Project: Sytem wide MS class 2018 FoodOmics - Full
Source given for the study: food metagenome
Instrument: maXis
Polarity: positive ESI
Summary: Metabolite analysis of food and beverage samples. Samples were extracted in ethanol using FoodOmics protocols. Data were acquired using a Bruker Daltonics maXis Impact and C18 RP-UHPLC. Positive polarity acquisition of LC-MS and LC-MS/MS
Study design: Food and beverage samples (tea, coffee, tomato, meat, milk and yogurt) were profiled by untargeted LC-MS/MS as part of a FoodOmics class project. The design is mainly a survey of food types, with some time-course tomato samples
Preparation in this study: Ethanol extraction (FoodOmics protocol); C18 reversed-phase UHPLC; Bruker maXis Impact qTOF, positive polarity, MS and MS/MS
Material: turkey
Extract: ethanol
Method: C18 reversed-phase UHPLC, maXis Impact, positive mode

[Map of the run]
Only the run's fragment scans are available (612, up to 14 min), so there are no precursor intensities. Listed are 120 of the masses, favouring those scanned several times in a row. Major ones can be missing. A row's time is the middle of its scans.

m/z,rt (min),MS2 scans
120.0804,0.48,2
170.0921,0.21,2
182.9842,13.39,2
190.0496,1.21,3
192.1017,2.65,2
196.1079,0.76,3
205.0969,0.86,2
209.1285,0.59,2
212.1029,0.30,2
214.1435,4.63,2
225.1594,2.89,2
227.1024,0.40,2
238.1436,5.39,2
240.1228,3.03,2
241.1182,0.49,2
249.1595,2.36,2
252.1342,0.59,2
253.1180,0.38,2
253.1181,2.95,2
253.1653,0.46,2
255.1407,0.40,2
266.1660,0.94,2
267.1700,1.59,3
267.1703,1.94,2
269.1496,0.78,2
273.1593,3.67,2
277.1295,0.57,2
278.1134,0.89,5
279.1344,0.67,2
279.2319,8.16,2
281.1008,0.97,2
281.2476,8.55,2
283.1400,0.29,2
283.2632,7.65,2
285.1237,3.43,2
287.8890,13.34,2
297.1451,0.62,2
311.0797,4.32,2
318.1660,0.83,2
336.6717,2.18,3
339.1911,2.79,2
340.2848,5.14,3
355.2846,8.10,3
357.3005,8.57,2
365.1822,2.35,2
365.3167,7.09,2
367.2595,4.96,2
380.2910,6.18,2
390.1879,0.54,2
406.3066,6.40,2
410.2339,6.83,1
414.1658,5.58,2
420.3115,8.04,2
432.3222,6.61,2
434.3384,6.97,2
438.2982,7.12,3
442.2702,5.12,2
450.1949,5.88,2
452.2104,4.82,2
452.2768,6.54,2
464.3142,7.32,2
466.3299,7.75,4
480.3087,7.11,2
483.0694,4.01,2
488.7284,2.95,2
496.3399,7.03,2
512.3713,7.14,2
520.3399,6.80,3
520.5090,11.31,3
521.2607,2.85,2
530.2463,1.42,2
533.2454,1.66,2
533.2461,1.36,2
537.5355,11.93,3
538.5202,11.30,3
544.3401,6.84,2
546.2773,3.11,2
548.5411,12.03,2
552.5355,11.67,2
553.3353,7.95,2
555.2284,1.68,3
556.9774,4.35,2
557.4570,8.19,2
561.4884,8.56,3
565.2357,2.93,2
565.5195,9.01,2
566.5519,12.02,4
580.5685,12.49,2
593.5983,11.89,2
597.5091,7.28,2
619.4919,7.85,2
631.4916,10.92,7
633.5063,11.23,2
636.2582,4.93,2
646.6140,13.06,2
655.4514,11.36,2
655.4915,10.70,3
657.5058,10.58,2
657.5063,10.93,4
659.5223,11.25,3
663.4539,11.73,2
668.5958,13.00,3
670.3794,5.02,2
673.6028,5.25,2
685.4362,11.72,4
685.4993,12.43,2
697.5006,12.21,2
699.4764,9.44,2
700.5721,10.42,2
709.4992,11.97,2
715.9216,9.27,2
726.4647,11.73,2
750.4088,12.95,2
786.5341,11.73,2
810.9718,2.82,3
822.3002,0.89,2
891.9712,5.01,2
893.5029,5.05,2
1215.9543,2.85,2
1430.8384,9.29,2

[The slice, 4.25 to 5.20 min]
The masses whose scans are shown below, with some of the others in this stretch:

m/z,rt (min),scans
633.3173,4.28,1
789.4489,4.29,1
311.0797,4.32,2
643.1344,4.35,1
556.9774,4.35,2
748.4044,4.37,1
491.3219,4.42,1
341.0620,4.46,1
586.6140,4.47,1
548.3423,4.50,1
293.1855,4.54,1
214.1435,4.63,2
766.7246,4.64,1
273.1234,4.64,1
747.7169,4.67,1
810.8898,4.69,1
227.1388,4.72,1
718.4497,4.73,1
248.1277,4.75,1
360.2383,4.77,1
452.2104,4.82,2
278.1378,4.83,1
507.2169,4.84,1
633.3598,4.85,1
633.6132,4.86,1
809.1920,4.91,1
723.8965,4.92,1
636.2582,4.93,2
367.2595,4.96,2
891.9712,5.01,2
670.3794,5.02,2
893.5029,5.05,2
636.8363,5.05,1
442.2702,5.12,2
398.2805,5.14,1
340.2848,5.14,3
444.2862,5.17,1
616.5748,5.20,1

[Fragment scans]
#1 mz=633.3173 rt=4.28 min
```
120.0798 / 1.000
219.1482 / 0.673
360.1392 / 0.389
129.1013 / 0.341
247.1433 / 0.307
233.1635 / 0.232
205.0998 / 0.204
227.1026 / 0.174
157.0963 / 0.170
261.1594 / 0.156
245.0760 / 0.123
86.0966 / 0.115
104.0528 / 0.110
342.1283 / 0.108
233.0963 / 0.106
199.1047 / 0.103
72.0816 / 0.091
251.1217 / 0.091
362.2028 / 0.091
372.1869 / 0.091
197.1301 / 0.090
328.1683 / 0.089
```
Small ions: 86.0966 C5H12N+. No confident formula. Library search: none.

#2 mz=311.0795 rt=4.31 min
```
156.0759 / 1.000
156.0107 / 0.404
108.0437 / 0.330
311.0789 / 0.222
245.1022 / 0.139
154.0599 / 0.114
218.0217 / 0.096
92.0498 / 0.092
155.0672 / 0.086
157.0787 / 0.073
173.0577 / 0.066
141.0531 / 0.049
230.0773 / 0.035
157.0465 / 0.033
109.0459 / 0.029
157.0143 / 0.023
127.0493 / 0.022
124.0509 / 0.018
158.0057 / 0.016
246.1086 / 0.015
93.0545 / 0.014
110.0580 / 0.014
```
Likely Sulfadimethoxine, COc1cc(NS(=O)(=O)c2ccc(N)cc2)nc(OC)n1 (C12H14N4O4S, [M+H]+). Class: Benzene and substituted derivatives.
Ranked candidates for C12H14N4O4S [M+H]+: Sulfadimethoxine, COc1cc(NS(=O)(=O)c2ccc(N)cc2)nc(OC)n1, p=0.79; sulphamoprine, COc1cc(OC)nc(NS(=O)(=O)c2ccc(N)cc2)n1, p=0.09; Sulfadoxine, COc1ncnc(NS(=O)(=O)c2ccc(N)cc2)c1OC, p=0.05; other, p=0.07
Peak assignments: 92.0498 C6H6N+; 108.0437 C6H6NO+; 154.0599 C6H8N3O2+ loss of C6H7NO2S; 156.0107 C6H6NO2S+ loss of C6H9N3O2; 156.0759 C6H10N3O2+ loss of C6H5NO2S; 218.0217 C6H8N3O4S+ loss of C6H7N; 245.1022 C12H13N4O2+ loss of H2O2S; 311.0789 precursor

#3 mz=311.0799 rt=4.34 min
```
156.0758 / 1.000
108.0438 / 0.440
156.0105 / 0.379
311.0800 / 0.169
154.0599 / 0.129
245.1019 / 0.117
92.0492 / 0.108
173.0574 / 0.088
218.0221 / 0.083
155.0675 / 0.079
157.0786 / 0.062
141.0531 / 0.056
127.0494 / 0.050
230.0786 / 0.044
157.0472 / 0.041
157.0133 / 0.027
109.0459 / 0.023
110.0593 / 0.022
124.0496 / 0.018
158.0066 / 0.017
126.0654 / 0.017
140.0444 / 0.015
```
Likely Sulfadimethoxine, COc1cc(NS(=O)(=O)c2ccc(N)cc2)nc(OC)n1 (C12H14N4O4S, [M+H]+). Class: Benzene and substituted derivatives.
Ranked candidates for C12H14N4O4S [M+H]+: Sulfadimethoxine, COc1cc(NS(=O)(=O)c2ccc(N)cc2)nc(OC)n1, p=0.79; sulphamoprine, COc1cc(OC)nc(NS(=O)(=O)c2ccc(N)cc2)n1, p=0.09; Sulfadoxine, COc1ncnc(NS(=O)(=O)c2ccc(N)cc2)c1OC, p=0.05; other, p=0.07
Peak assignments: 92.0492 C6H6N+; 108.0438 C6H6NO+; 127.0494 C5H7N2O2+ loss of C7H8N2O2S; 154.0599 C6H8N3O2+ loss of C6H7NO2S; 156.0105 C6H6NO2S+ loss of C6H9N3O2; 156.0758 C6H10N3O2+ loss of C6H5NO2S; 218.0221 C6H8N3O4S+ loss of C6H7N; 245.1019 C12H13N4O2+ loss of H2O2S; 311.0800 precursor

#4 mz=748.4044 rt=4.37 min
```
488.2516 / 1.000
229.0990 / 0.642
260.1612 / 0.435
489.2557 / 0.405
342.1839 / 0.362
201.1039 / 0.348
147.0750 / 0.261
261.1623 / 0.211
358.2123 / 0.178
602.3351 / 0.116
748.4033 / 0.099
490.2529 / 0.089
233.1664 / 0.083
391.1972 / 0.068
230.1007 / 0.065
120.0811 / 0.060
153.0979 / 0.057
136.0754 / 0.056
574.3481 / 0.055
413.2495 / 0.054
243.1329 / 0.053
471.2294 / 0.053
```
Small ions: 136.0754 C8H10NO+, 120.0811 C8H10N+. No confident formula. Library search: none.

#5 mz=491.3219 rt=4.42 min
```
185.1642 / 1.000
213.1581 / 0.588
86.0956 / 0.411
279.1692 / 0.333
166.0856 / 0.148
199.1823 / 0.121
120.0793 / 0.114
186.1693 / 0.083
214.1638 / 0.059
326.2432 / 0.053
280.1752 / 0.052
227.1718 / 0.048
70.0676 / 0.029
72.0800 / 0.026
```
[M+H]+ of C26H42N4O5; a weak lead is CC(C)CC(N)C(=O)NC(CC(C)C)C(=O)NC(C(=O)NC(Cc1ccccc1)C(=O)O)C(C)C or something close to it. Class: Polypeptides.
Peak assignments: 86.0956 C5H12N+; 166.0856 C9H12NO2+; 185.1642 C10H21N2O+; 279.1692 C15H23N2O3+; 326.2432 C17H32N3O3+ loss of C9H11NO2

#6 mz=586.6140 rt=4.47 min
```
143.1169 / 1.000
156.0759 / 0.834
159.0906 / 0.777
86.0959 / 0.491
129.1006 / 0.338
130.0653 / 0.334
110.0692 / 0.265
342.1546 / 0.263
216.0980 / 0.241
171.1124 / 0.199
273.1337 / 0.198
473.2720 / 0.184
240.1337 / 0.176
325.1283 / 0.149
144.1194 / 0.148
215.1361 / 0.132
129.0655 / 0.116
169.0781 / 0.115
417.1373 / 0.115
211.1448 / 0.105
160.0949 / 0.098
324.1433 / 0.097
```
Small ions: 171.1124 C8H15N2O2+, 156.0759 C6H10N3O2+, 130.0653 C9H8N+, 129.0655 C5H9N2O2+, 86.0959 C5H12N+. Possible markers: 130.0653 (indole methylene), 86.0959 (leucine or isoleucine immonium). No confident formula. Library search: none.

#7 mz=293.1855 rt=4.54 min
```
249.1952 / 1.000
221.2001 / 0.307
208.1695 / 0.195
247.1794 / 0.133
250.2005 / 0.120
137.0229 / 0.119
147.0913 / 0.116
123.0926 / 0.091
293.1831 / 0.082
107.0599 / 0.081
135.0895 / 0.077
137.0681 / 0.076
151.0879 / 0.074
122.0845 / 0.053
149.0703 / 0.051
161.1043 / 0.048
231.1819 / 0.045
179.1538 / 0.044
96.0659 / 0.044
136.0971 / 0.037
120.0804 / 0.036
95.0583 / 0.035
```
Likely formula C16H24N2O3 ([M+H]+, ion C16H25N2O3+).
Peak assignments: 107.0599 C6H7N2+ loss of C10H18O3; 137.0229 C7H5O3+ loss of C9H20N2; 147.0913 C9H11N2+ loss of C7H14O3; 149.0703 C8H9N2O+ loss of C8H16O2; 179.1538 C11H19N2+ loss of C5H6O3; 208.1695 C13H22NO+ loss of C3H3NO2; 221.2001 C14H25N2+ loss of C2O3; 247.1794 C15H23N2O+ loss of CH2O2; 249.1952 C15H25N2O+ loss of CO2; 293.1831 precursor

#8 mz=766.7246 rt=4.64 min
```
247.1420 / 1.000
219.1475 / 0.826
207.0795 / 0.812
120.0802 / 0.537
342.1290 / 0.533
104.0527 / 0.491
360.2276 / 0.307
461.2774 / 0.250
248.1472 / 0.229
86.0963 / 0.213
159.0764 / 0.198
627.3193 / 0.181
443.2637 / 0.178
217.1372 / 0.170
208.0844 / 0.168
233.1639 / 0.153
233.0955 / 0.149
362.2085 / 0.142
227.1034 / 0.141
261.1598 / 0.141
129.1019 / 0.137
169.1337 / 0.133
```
Small ions: 169.1337 C9H17N2O+, 159.0764 C6H11N2O3+, 129.1019 C6H13N2O+, 120.0802 C8H10N+, 86.0963 C5H12N+. Possible markers: 120.0802 (phenylalanine immonium), 86.0963 (leucine or isoleucine immonium). No confident formula. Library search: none.

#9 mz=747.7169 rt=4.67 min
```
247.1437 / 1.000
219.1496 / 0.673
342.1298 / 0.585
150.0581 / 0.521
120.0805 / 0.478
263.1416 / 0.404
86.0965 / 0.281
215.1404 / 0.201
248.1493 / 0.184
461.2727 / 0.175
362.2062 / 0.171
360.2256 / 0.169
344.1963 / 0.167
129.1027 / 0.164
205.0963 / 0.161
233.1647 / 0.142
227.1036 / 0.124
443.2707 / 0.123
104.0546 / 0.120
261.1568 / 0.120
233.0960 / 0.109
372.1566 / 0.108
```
Small ions: 120.0805 C8H10N+, 86.0965 C5H12N+. Possible markers: 120.0805 (phenylalanine immonium), 86.0965 (leucine or isoleucine immonium). No confident formula. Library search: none.

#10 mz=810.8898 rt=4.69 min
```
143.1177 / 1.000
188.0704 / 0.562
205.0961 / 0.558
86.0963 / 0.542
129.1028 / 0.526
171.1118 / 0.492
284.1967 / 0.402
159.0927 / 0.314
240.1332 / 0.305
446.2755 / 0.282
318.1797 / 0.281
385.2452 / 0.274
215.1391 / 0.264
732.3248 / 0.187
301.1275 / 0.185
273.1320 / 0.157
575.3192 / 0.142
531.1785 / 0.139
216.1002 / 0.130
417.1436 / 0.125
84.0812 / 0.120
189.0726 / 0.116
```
Small ions: 143.1177 C7H15N2O+, 86.0963 C5H12N+, 84.0812 C5H10N+. Possible markers: 86.0963 (leucine or isoleucine immonium). No confident formula. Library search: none.

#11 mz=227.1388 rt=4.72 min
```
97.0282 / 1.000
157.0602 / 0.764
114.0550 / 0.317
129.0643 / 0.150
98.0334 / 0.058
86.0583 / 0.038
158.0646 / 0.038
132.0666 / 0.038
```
[M+H]+ of C11H18N2O3; best candidate, uncertain: pentobarbital, CCCC(C)C1(CC)C(=O)NC(=O)NC1=O. Class: Azolidines.
Ranked candidates for C11H18N2O3 [M+H]+: pentobarbital, CCCC(C)C1(CC)C(=O)NC(=O)NC1=O, p=0.58; 5-ethyl-5-pentan-3-yl-1,3-diazinane-2,4,6-trione, CCC(CC)C1(CC)C(=O)NC(=O)NC1=O, p=0.06; Amobarbital, CCC1(CCC(C)C)C(=O)N=C(O)NC1=O, p=0.06; 5-ethyl-1-pentan-2-yl-1,3-diazinane-2,4,6-trione, CCCC(C)N1C(=O)NC(=O)C(CC)C1=O, p=0.05; other, p=0.25
Peak assignments: 97.0282 C5H5O2+ loss of C6H14N2O; 114.0550 C5H8NO2+ loss of C6H11NO; 157.0602 C6H9N2O3+ loss of C5H10

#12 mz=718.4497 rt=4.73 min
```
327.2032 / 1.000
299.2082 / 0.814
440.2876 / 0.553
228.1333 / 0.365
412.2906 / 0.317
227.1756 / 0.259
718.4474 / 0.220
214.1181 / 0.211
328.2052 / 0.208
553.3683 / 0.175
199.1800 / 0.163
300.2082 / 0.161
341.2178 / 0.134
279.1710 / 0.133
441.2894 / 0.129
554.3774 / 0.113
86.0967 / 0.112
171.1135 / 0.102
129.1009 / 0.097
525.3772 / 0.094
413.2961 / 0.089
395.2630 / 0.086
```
Likely formula C36H59N7O8 ([M+H]+, ion C36H60N7O8+). Class: Polypeptides.
Peak assignments: 86.0967 C5H12N+; 199.1800 C11H23N2O+; 214.1181 C9H16N3O3+; 227.1756 C12H23N2O2+; 228.1333 C10H18N3O3+; 300.2082 C20H28O2+•; 341.2178 C16H29N4O4+; 553.3683 C27H49N6O6+ loss of C9H11NO2; 554.3774 C29H52N3O7+ loss of C7H8N4O; 718.4474 precursor

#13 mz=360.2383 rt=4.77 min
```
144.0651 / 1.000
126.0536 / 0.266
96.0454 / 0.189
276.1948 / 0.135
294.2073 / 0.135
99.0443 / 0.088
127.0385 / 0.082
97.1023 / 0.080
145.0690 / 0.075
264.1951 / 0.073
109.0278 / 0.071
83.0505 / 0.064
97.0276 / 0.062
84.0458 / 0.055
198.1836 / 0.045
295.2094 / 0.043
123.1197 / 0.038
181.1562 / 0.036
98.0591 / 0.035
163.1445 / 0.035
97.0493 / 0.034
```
Small ions: 144.0651 C6H10NO3+, 127.0385 C6H7O3+, 109.0278 C6H5O2+, 99.0443 C5H7O2+. Formula candidates: C18H34NO6+ 0.48. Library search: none.

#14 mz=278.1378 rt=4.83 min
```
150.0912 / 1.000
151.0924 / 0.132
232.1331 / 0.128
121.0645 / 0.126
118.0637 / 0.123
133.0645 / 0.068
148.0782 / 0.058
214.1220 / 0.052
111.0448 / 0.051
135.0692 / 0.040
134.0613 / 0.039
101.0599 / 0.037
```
Small ions: 150.0912 C9H12NO+, 121.0645 C8H9O+. Formula candidates: C15H20NO4+ 0.30. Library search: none.

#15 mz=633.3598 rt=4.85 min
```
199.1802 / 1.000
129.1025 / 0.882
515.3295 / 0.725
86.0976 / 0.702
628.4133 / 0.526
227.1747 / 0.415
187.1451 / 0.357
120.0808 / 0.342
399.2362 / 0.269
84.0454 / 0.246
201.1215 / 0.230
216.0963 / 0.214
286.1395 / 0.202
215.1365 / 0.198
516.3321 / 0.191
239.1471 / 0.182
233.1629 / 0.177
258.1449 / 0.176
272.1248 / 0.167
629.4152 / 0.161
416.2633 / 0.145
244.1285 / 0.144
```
Small ions: 129.1025 C6H13N2O+, 120.0808 C8H10N+. Possible markers: 120.0808 (phenylalanine immonium). No confident formula. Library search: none.

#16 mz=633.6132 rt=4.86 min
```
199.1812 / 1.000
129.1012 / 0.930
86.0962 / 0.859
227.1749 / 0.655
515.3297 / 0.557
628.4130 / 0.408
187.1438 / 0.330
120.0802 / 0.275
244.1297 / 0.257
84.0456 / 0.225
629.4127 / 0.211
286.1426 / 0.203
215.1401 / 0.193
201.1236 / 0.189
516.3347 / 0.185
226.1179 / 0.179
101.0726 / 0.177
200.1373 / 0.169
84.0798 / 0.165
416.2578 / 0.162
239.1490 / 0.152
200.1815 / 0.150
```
Small ions: 120.0802 C8H10N+, 86.0962 C5H12N+. Possible markers: 120.0802 (phenylalanine immonium), 86.0962 (leucine or isoleucine immonium). No confident formula. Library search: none.

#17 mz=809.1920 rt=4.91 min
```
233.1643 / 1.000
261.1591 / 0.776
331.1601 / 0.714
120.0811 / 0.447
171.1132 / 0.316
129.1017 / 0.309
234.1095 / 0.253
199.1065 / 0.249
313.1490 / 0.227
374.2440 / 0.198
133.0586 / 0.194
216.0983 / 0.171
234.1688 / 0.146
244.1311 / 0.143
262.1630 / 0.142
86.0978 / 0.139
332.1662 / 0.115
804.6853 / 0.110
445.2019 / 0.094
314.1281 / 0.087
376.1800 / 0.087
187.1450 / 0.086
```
Small ions: 129.1017 C6H13N2O+, 120.0811 C8H10N+. Possible markers: 120.0811 (phenylalanine immonium). No confident formula. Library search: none.

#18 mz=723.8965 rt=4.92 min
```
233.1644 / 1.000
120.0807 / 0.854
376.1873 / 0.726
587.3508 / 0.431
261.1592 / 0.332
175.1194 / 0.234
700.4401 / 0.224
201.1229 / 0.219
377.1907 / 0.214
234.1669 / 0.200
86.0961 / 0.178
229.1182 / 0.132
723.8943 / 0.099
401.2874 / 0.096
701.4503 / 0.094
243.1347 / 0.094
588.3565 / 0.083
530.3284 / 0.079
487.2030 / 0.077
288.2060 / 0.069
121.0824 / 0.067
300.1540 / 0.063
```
Small ions: 120.0807 C8H10N+, 86.0961 C5H12N+. Possible markers: 120.0807 (phenylalanine immonium), 86.0961 (leucine or isoleucine immonium). No confident formula. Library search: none.

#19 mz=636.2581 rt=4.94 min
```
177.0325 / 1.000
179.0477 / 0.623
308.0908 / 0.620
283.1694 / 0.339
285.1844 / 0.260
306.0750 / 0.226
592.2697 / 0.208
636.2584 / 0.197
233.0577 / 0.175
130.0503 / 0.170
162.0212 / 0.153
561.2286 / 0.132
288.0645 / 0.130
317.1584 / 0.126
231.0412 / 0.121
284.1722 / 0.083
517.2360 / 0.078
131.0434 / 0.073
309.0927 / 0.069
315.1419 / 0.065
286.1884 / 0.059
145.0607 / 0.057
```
Best ion formula, uncertain: C30H42N3O10S+. Class: Carboxylic acids and derivatives.
Peak assignments: 130.0503 C5H8NO3+; 145.0607 C5H9N2O3+; 162.0212 C5H8NO3S+; 179.0477 C5H11N2O3S+; 283.1694 C19H23O2+; 285.1844 C19H25O2+; 317.1584 C15H25O7+; 517.2360 C27H37N2O6S+ loss of C3H5NO4; 561.2286 C27H35N3O10+•; 592.2697 C29H42N3O8S+ loss of CO2; 636.2584 precursor

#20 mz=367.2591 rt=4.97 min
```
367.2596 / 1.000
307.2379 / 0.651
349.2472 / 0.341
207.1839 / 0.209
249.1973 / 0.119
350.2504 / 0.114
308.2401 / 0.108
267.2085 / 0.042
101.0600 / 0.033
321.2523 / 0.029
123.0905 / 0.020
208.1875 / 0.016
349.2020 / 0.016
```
Neutral losses: H2O to 349.2472, C2H4O2 to 307.2379. Small ions: 101.0600 C5H9O2+. No confident formula. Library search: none.

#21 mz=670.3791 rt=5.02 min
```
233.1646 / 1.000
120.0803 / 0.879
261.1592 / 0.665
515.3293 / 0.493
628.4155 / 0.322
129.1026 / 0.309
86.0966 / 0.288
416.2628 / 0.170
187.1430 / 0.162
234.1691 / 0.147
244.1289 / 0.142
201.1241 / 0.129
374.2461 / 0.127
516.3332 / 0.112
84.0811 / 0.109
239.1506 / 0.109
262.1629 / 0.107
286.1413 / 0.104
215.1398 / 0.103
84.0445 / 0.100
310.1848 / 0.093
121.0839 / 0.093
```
Small ions: 120.0803 C8H10N+, 86.0966 C5H12N+, 84.0811 C5H10N+, 84.0445 C4H6NO+. Possible markers: 120.0803 (phenylalanine immonium), 86.0966 (leucine or isoleucine immonium). No confident formula. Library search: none.

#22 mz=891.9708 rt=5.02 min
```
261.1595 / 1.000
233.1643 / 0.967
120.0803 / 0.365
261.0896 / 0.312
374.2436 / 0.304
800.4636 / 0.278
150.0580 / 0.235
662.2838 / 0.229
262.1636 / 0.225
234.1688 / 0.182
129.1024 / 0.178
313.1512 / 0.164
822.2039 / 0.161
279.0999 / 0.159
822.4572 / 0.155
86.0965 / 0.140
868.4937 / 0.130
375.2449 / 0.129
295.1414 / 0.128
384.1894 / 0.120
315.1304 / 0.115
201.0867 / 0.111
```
Small ions: 129.1024 C6H13N2O+, 120.0803 C8H10N+, 86.0965 C5H12N+. Possible markers: 120.0803 (phenylalanine immonium). No confident formula. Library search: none.

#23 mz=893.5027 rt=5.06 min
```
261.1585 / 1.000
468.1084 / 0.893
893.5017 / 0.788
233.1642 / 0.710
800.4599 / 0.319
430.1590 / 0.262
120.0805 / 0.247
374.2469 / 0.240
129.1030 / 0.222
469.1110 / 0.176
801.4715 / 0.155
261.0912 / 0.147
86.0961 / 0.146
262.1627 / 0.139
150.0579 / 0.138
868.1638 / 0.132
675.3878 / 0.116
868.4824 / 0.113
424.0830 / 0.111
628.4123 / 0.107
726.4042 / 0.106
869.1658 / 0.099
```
Small ions: 120.0805 C8H10N+, 86.0961 C5H12N+. Possible markers: 120.0805 (phenylalanine immonium). No confident formula. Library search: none.

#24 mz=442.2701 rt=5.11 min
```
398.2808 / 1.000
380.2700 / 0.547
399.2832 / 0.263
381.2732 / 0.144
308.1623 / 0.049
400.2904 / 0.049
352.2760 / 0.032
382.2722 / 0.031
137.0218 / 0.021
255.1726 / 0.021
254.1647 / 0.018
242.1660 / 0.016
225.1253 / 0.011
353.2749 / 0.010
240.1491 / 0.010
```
Formula candidates: C25H36N3O4+ 0.22. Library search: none.

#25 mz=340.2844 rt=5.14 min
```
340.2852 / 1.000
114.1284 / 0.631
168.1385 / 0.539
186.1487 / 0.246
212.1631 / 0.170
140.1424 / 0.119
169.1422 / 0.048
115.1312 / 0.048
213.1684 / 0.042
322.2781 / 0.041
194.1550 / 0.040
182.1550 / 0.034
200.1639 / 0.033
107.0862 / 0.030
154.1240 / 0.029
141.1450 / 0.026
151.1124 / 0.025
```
Best ion formula, uncertain: C20H38NO3+. A better scan would help confirm this.
Peak assignments: 107.0862 C8H11+; 114.1284 C7H16N+; 140.1424 C9H18N+; 168.1385 C10H18NO+ loss of C10H20O2; 186.1487 C10H20NO2+ loss of C10H18O; 200.1639 C11H22NO2+ loss of C9H16O; 212.1631 C12H22NO2+ loss of C8H16O; 340.2852 precursor

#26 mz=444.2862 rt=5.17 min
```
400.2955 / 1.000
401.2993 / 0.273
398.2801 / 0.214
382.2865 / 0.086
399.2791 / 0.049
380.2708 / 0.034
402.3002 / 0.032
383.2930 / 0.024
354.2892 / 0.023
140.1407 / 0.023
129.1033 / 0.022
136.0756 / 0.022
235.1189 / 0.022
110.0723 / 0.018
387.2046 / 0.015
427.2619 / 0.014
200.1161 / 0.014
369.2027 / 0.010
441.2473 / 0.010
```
Neutral losses: CO2 to 400.2955, CH2O2 to 398.2801. Formula candidates: C25H38N3O4+ 0.73. If right, neutral C25H37N3O4, [M+H]+. Under C25H38N3O4+: fragment formulas: 400.2955 C24H38N3O2+, 398.2801 C24H36N3O2+. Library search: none.

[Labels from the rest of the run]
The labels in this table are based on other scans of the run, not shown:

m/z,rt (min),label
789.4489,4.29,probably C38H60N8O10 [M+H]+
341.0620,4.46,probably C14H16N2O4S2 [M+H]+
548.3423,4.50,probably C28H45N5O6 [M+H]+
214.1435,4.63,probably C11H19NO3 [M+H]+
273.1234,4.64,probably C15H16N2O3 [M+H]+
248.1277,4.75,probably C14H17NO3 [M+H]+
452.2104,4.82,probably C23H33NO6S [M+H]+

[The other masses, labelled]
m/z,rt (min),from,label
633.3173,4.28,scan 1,unassigned
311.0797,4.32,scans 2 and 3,"likely Sulfadimethoxine, C12H14N4O4S [M+H]+, often an added standard"
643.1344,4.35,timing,"probably [2M+Na]+ of the molecule that gives 311.0797 (likely Sulfadimethoxine), often an added standard"
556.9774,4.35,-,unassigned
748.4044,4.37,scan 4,unassigned
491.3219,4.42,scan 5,"tentatively CC(C)CC(N)C(=O)NC(CC(C)C)C(=O)NC(C(=O)NC(Cc1ccccc1)C(=O)O)C(C)C or an isomer, C26H42N4O5 [M+H]+"
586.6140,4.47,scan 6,unassigned
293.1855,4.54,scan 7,probably C16H24N2O3 [M+H]+
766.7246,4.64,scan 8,unassigned
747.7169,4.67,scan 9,unassigned
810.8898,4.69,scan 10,unassigned
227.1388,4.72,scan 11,"tentatively pentobarbital, C11H18N2O3 [M+H]+"
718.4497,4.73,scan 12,probably C36H59N7O8 [M+H]+
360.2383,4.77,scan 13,unassigned
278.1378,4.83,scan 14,unassigned
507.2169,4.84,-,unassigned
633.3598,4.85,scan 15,unassigned
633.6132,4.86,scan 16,unassigned
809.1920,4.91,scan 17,unassigned
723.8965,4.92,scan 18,unassigned
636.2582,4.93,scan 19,tentatively C30H42N3O10S+
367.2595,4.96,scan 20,unassigned
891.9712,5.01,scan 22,unassigned
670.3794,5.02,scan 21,unassigned
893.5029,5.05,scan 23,unassigned
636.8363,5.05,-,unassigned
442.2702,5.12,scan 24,unassigned
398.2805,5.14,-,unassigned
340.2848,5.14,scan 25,tentatively C20H38NO3+
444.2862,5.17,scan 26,unassigned
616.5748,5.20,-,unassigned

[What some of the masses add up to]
- At 4.32 min, 2 masses probably come from one molecule, likely Sulfadimethoxine (C12H14N4O4S), often an added standard: 311.0797 [M+H]+ and 643.1344 [2M+Na]+.